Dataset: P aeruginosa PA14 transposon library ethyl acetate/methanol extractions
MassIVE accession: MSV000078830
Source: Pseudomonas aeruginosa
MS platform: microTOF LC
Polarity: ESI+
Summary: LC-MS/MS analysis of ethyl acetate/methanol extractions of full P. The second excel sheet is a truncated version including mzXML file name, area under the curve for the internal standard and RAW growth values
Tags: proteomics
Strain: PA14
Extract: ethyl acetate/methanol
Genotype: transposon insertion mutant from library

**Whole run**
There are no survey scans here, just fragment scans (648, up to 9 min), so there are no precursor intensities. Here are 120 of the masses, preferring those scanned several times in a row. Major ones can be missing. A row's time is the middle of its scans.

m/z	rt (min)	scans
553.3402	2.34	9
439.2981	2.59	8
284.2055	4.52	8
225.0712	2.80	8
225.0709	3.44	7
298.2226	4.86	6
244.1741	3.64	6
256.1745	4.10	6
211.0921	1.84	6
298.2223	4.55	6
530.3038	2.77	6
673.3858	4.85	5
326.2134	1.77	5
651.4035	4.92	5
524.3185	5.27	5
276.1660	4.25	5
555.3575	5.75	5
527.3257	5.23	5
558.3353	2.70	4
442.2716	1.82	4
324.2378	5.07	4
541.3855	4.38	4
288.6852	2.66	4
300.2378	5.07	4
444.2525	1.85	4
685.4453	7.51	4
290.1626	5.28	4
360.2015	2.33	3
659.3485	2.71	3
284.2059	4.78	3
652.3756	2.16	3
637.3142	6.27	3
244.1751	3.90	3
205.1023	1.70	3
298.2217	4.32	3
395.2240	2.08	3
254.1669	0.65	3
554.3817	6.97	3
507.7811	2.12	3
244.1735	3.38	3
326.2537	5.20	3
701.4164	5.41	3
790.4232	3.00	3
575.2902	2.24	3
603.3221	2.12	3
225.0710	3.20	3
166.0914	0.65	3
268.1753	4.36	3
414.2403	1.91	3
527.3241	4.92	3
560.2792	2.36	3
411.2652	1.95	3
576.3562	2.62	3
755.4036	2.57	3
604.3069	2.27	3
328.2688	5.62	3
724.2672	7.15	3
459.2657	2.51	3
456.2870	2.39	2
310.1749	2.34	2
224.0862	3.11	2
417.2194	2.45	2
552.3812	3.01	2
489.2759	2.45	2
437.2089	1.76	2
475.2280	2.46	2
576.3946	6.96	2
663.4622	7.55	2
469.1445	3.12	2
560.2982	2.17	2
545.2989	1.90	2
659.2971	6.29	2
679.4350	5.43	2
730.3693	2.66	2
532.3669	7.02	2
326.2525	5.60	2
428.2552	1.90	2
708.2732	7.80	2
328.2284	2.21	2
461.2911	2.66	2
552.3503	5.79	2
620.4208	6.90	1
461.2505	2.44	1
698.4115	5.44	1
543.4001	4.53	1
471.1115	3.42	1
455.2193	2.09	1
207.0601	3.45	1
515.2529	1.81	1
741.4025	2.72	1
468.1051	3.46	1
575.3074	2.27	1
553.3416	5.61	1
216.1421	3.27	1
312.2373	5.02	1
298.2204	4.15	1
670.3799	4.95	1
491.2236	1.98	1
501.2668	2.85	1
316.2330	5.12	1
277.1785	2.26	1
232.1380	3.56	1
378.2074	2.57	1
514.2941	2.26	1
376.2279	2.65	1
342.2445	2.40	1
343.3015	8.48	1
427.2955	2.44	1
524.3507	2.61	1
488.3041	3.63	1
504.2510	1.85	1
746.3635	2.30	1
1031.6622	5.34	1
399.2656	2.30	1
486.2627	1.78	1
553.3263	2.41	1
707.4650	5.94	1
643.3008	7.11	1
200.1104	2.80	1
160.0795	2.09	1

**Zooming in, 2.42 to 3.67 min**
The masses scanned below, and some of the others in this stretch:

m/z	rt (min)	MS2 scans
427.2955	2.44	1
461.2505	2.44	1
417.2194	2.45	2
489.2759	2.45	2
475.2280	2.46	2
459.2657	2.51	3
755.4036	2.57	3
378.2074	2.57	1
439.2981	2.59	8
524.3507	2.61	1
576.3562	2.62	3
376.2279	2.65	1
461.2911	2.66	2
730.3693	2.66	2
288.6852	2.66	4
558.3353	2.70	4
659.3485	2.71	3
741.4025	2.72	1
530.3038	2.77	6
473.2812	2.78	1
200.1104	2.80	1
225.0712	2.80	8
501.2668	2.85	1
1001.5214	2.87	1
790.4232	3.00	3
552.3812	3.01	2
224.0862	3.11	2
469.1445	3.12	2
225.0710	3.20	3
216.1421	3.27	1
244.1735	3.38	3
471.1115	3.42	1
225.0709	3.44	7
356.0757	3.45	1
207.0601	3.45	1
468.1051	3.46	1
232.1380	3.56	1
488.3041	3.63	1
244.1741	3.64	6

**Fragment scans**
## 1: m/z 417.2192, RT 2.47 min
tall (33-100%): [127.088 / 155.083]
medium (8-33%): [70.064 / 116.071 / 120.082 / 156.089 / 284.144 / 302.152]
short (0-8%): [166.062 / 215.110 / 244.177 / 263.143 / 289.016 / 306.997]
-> Best ion formula, uncertain: C21H29N4O5+. This scan alone may not settle the call.
Structure candidates for C21H28N4O5 [M+H]+, most likely first:
NC(Cc1ccccc1)C(=O)N1CCCC1C(=O)NCC(=O)N1CCCC1C(=O)O (0.23)
NCC(=O)N1CCCC1C(=O)NC(Cc1ccccc1)C(=O)N1CCCC1C(=O)O (in silico) (0.05)
something else (0.72)
Peak assignments:
70.064 = C4H8N+
116.071 = C5H10NO2+
120.082 = C8H10N+
127.088 = C6H11N2O+
155.083 = C7H11N2O2+
166.062 = C7H8N3O2+
263.143 = C19H19O+ loss of C2H10N4O4

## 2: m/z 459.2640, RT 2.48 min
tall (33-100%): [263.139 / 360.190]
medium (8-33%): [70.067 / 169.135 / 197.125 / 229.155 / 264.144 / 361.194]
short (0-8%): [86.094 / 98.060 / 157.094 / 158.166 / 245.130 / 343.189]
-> Best ion formula, uncertain: C24H35N4O5+. This scan alone may not settle the call.
Structure candidates for C24H34N4O5 [M+H]+, most likely first:
CC(C)C(N)C(=O)N1CCCC1C(=O)N1CCCC1C(=O)NC(Cc1ccccc1)C(=O)O (in silico) (0.08)
CC(C)C(NC(=O)C1CCCN1)C(=O)N1CCCC1C(=O)NC(Cc1ccccc1)C(=O)O (in silico) (0.04)
something else (0.88)
Peak assignments:
70.067 = C4H8N+
98.060 = C5H8NO+
158.166 = C8H20N3+
169.135 = C9H17N2O+
197.125 = C5H17N4O4+
229.155 = C11H21N2O3+
263.139 = C14H19N2O3+ loss of C10H16N2O2
360.190 = C19H26N3O4+ loss of C5H9NO
361.194 = C23H25N2O2+

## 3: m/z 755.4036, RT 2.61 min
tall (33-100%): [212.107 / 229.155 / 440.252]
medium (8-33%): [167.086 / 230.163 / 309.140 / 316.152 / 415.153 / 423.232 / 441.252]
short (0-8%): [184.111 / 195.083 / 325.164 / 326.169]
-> Ion C33H55N8O12+, likely [M+H]+ of C33H54N8O12; structure open.
Peak assignments:
167.086 = C13H11+
184.111 = C13H14N+
212.107 = C14H14NO+
229.155 = C11H21N2O3+

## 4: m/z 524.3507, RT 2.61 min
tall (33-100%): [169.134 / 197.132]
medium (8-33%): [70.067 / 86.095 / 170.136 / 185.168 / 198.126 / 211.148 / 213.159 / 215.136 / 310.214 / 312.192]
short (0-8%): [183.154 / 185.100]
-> Ion C26H46N5O6+, likely [M+H]+ of C26H45N5O6; structure open. Likely class: Polypeptides. This scan alone may not settle the call.
Structure candidates for C26H45N5O6 [M+H]+, most likely first:
CC(C)CC(NC(=O)C(N)C(C)C)C(=O)N1CCCC1C(=O)NC(C(=O)N1CCCC1C(=O)O)C(C)C (0.48)
CCC(C)C(NC(=O)C(N)C(C)C)C(=O)N1CCCC1C(=O)NC(C(=O)N1CCCC1C(=O)O)C(C)C (in silico) (0.03)
something else (0.49)
Peak assignments:
70.067 = C4H8N+
86.095 = C5H12N+
169.134 = C9H17N2O+
197.132 = C15H17+
198.126 = C14H16N+
211.148 = C16H19+
213.159 = C11H21N2O2+
310.214 = C16H28N3O3+
312.192 = C15H26N3O4+

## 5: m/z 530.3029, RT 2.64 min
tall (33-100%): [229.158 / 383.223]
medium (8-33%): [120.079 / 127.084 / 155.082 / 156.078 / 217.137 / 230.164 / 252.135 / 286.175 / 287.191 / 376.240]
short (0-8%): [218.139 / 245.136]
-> Ion C27H40N5O6+, likely [M+H]+ of C27H39N5O6; structure open. This scan alone may not settle the call.
Structure candidates for C27H39N5O6 [M+H]+, most likely first:
CCC(C)C(NC(=O)C1CCCN1C(=O)CNC(=O)C1CCCN1C(=O)C(N)Cc1ccccc1)C(=O)O (0.26)
CC(C)CC(NC(=O)C1CCCN1C(=O)CNC(=O)C1CCCN1C(=O)C(N)Cc1ccccc1)C(=O)O (in silico) (0.06)
CCC(C)C(NC(=O)C1CCCN1C(=O)C(Cc1ccccc1)NC(=O)C1CCCN1C(=O)CN)C(=O)O (0.03)
something else (0.65)
Peak assignments:
120.079 = C8H10N+
155.082 = C7H11N2O2+
229.158 = C16H21O+
245.136 = C12H21O5+

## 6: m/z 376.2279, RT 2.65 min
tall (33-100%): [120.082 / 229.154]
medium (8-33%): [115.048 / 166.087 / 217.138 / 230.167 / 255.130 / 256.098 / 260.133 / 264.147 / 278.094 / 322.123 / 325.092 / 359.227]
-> Best ion formula, uncertain: C20H30N3O4+. This scan alone may not settle the call.
Structure candidates for C20H29N3O4 [M+H]+, most likely first:
Phe-Pro-Ile, CCC(C)C(NC(=O)C1CCCN1C(=O)C(N)Cc1ccccc1)C(=O)O (0.25)
CC(C)C(NC(=O)C1CCN(C(=O)C(N)Cc2ccccc2)CC1)C(=O)O (0.06)
something else (0.69)
Peak assignments:
120.082 = C8H10N+
166.087 = C9H12NO2+
229.154 = C11H21N2O3+ loss of C9H9NO
230.167 = C14H20N3+ loss of C6H10O4

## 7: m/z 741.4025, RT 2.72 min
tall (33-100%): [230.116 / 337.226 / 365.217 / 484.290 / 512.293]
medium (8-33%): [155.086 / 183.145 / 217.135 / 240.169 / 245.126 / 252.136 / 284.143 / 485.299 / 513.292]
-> Tentatively CCC(C)C(NC(=O)C1CCCN1C(=O)CNC(=O)C1CCCN1C(=O)C(N)Cc1ccccc1)C(=O)N1CCCC1C(=O)NC(CC(N)=O)C(=O)O or a related isomer (C36H52N8O9, [M+H]+).
Peak assignments:
155.086 = C12H11+
217.135 = C13H17N2O+

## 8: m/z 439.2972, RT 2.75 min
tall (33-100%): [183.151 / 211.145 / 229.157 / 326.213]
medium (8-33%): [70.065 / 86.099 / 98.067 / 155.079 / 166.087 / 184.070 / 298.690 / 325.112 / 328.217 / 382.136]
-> Best ion formula, uncertain: C22H39N4O5+. This scan alone may not settle the call.
Peak assignments:
70.065 = C4H8N+
166.087 = C9H12NO2+
183.151 = C10H19N2O+
184.070 = C7H10N3O3+
211.145 = C11H19N2O2+
326.213 = C21H28NO2+

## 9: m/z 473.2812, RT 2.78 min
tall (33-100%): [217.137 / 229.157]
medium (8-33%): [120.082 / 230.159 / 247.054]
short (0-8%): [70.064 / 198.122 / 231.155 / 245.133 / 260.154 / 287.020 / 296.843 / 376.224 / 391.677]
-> Ion C25H37N4O5+, likely [M+H]+ of C25H36N4O5; structure open. Likely class: Polypeptides. This scan alone may not settle the call.
Structure candidates for C25H36N4O5 [M+H]+, most likely first:
CCC(C)C(NC(=O)C1CCCN1C(=O)C(Cc1ccccc1)NC(=O)C1CCCN1)C(=O)O (in silico) (0.15)
CC(C)CC(NC(=O)C1CCCN1C(=O)C(Cc1ccccc1)NC(=O)C1CCCN1)C(=O)O (in silico) (0.03)
something else (0.82)
Peak assignments:
70.064 = C4H8N+
120.082 = C8H10N+
245.133 = C19H17+
376.224 = C20H30N3O4+ loss of C5H7NO

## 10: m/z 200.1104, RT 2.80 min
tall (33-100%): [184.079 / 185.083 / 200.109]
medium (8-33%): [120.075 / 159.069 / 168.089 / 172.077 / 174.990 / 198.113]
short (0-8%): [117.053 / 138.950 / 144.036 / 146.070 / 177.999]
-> Reads as calcium adduct ion (CaC9H20O2+).

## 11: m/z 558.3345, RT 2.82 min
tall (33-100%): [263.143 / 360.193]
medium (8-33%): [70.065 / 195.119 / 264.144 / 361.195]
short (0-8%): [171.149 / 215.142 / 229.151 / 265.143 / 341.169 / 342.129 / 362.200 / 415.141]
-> Likely CC(C)C(N)C(=O)NC(C(=O)N1CCCC1C(=O)N1CCCC1C(=O)NC(Cc1ccccc1)C(=O)O)C(C)C or a close isomer (C29H43N5O6, [M+H]+).
Peak assignments:
70.065 = C4H8N+
171.149 = C9H19N2O+
195.119 = C15H15+
215.142 = C15H19O+
263.143 = C19H19O+
341.169 = C16H25N2O6+
360.193 = C19H26N3O4+ loss of C10H18N2O2

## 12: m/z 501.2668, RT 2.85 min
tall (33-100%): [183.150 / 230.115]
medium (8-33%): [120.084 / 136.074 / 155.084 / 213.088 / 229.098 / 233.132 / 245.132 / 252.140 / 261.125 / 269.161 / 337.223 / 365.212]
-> Best ion formula, uncertain: C21H37N6O8+. This spectrum alone may not be enough to confirm it.
Peak assignments:
155.084 = C12H11+
183.150 = C10H19N2O+
252.140 = C17H18NO+

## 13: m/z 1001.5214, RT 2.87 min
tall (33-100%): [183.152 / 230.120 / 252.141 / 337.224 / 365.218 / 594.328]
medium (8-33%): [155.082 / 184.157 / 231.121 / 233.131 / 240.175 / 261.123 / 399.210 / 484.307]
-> Ion C50H69N10O12+, likely [M+H]+ of C50H68N10O12; structure open. This scan alone may not settle the call.
Structure candidates for C50H68N10O12 [M+H]+, most likely first:
CCC(C)C(NC(=O)C1CCCN1C(=O)CNC(=O)C1CCCN1C(=O)C(Cc1ccccc1)NC(=O)C1CCCN1C(=O)C(N)Cc1ccc(O)cc1)C(=O)N1CCCC1C(=O)NC(CC(N)=O)C(=O)O (0.24)
something else (0.76)
Peak assignments:
155.082 = C7H11N2O2+
233.131 = C18H17+

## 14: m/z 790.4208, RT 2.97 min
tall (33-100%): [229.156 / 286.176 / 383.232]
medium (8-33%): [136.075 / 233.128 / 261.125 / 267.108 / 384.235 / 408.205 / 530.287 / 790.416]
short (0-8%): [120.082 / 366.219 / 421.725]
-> Tentatively CCC(C)C(NC(=O)C1CCCN1C(=O)CNC(=O)C1CCCN1C(=O)C(Cc1ccccc1)NC(=O)C1CCCN1C(=O)C(N)Cc1ccc(O)cc1)C(=O)O or a related isomer (C41H55N7O9, [M+H]+).
Peak assignments:
120.082 = C8H10N+
136.075 = C8H10NO+
229.156 = C11H21N2O3+
233.128 = C13H17N2O2+
790.416 = precursor

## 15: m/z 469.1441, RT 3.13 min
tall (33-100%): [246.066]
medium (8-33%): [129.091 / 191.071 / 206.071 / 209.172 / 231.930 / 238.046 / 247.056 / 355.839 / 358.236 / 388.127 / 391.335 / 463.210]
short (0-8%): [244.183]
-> Tentatively phenazine-1-carboxamide, NC(=O)c1cccc2nc3ccccc3nc12 (C13H9N3O, [2M+Na]+). This ion alone may not settle the call.

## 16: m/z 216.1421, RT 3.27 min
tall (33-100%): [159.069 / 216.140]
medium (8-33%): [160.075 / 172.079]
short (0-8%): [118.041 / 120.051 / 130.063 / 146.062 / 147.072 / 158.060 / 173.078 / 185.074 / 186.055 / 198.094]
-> Ion C14H18NO+, likely [M+H]+ of C14H17NO; structure open.
Structure candidates for C14H17NO [M+H]+, most likely first:
Pseudane V, CCCCCc1cc(=O)c2ccccc2[nH]1 (0.21)
something else (0.79)
Peak assignments:
146.062 = C9H8NO+ loss of C5H10
158.060 = C10H8NO+ loss of C4H10
160.075 = C10H10NO+ loss of C4H8
216.140 = precursor

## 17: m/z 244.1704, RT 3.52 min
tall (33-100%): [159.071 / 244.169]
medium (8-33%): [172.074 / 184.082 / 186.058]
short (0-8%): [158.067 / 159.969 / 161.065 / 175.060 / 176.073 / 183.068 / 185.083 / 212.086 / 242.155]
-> Best ion formula, uncertain: C16H22NO+.

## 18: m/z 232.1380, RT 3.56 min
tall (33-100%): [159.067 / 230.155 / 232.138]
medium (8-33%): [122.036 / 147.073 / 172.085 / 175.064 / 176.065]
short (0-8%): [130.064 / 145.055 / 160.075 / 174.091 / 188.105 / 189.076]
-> Reads as calcium adduct ion (CaC13H22N+).

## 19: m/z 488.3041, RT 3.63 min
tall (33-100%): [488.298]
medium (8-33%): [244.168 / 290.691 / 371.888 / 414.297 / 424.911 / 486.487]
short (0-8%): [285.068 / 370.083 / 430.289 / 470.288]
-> Best ion formula, uncertain: C26H43NNaO6+. This scan alone may not settle the call.

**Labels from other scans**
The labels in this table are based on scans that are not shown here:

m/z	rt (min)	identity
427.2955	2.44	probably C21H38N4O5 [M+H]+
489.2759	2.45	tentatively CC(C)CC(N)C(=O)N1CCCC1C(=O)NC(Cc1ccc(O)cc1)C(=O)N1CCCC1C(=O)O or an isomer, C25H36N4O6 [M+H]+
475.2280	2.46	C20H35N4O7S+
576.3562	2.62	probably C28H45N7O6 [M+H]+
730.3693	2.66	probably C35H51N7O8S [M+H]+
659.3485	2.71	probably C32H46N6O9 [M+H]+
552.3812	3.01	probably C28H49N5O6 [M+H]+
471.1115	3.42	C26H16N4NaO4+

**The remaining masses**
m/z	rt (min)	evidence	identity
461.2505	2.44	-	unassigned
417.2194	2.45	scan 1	tentatively C21H29N4O5+
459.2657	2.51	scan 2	tentatively C24H35N4O5+
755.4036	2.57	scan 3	probably C33H54N8O12 [M+H]+
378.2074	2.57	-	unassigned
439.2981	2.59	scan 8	tentatively C22H39N4O5+
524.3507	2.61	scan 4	probably C26H45N5O6 [M+H]+
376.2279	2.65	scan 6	tentatively C20H30N3O4+
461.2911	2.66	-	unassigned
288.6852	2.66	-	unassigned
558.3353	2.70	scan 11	likely CC(C)C(N)C(=O)NC(C(=O)N1CCCC1C(=O)N1CCCC1C(=O)NC(Cc1ccccc1)C(=O)O)C(C)C or an isomer, C29H43N5O6 [M+H]+
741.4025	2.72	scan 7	tentatively CCC(C)C(NC(=O)C1CCCN1C(=O)CNC(=O)C1CCCN1C(=O)C(N)Cc1ccccc1)C(=O)N1CCCC1C(=O)NC(CC(N)=O)C(=O)O or an isomer, C36H52N8O9 [M+H]+
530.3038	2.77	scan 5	probably C27H39N5O6 [M+H]+
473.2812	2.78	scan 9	probably C25H36N4O5 [M+H]+
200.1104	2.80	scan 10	probably a calcium adduct ion
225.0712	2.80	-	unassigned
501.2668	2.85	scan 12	tentatively C21H37N6O8+
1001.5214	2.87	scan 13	probably C50H68N10O12 [M+H]+
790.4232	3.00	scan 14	tentatively CCC(C)C(NC(=O)C1CCCN1C(=O)CNC(=O)C1CCCN1C(=O)C(Cc1ccccc1)NC(=O)C1CCCN1C(=O)C(N)Cc1ccc(O)cc1)C(=O)O or an isomer, C41H55N7O9 [M+H]+
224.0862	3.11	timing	probably [M+H]+ of the molecule that gives 469.1445 (tentatively phenazine-1-carboxamide)
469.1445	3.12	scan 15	tentatively phenazine-1-carboxamide, C13H9N3O [2M+Na]+
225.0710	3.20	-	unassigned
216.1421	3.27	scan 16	probably C14H17NO [M+H]+
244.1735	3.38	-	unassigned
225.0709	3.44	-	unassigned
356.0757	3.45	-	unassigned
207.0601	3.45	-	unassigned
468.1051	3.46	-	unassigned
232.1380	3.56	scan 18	probably a calcium adduct ion
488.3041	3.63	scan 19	tentatively C26H43NNaO6+
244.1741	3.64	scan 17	tentatively C16H22NO+

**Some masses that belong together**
- At 3.12 min, 2 masses probably come from one molecule, tentatively phenazine-1-carboxamide (C13H9N3O): 469.1445 [2M+Na]+ and 224.0862 [M+H]+.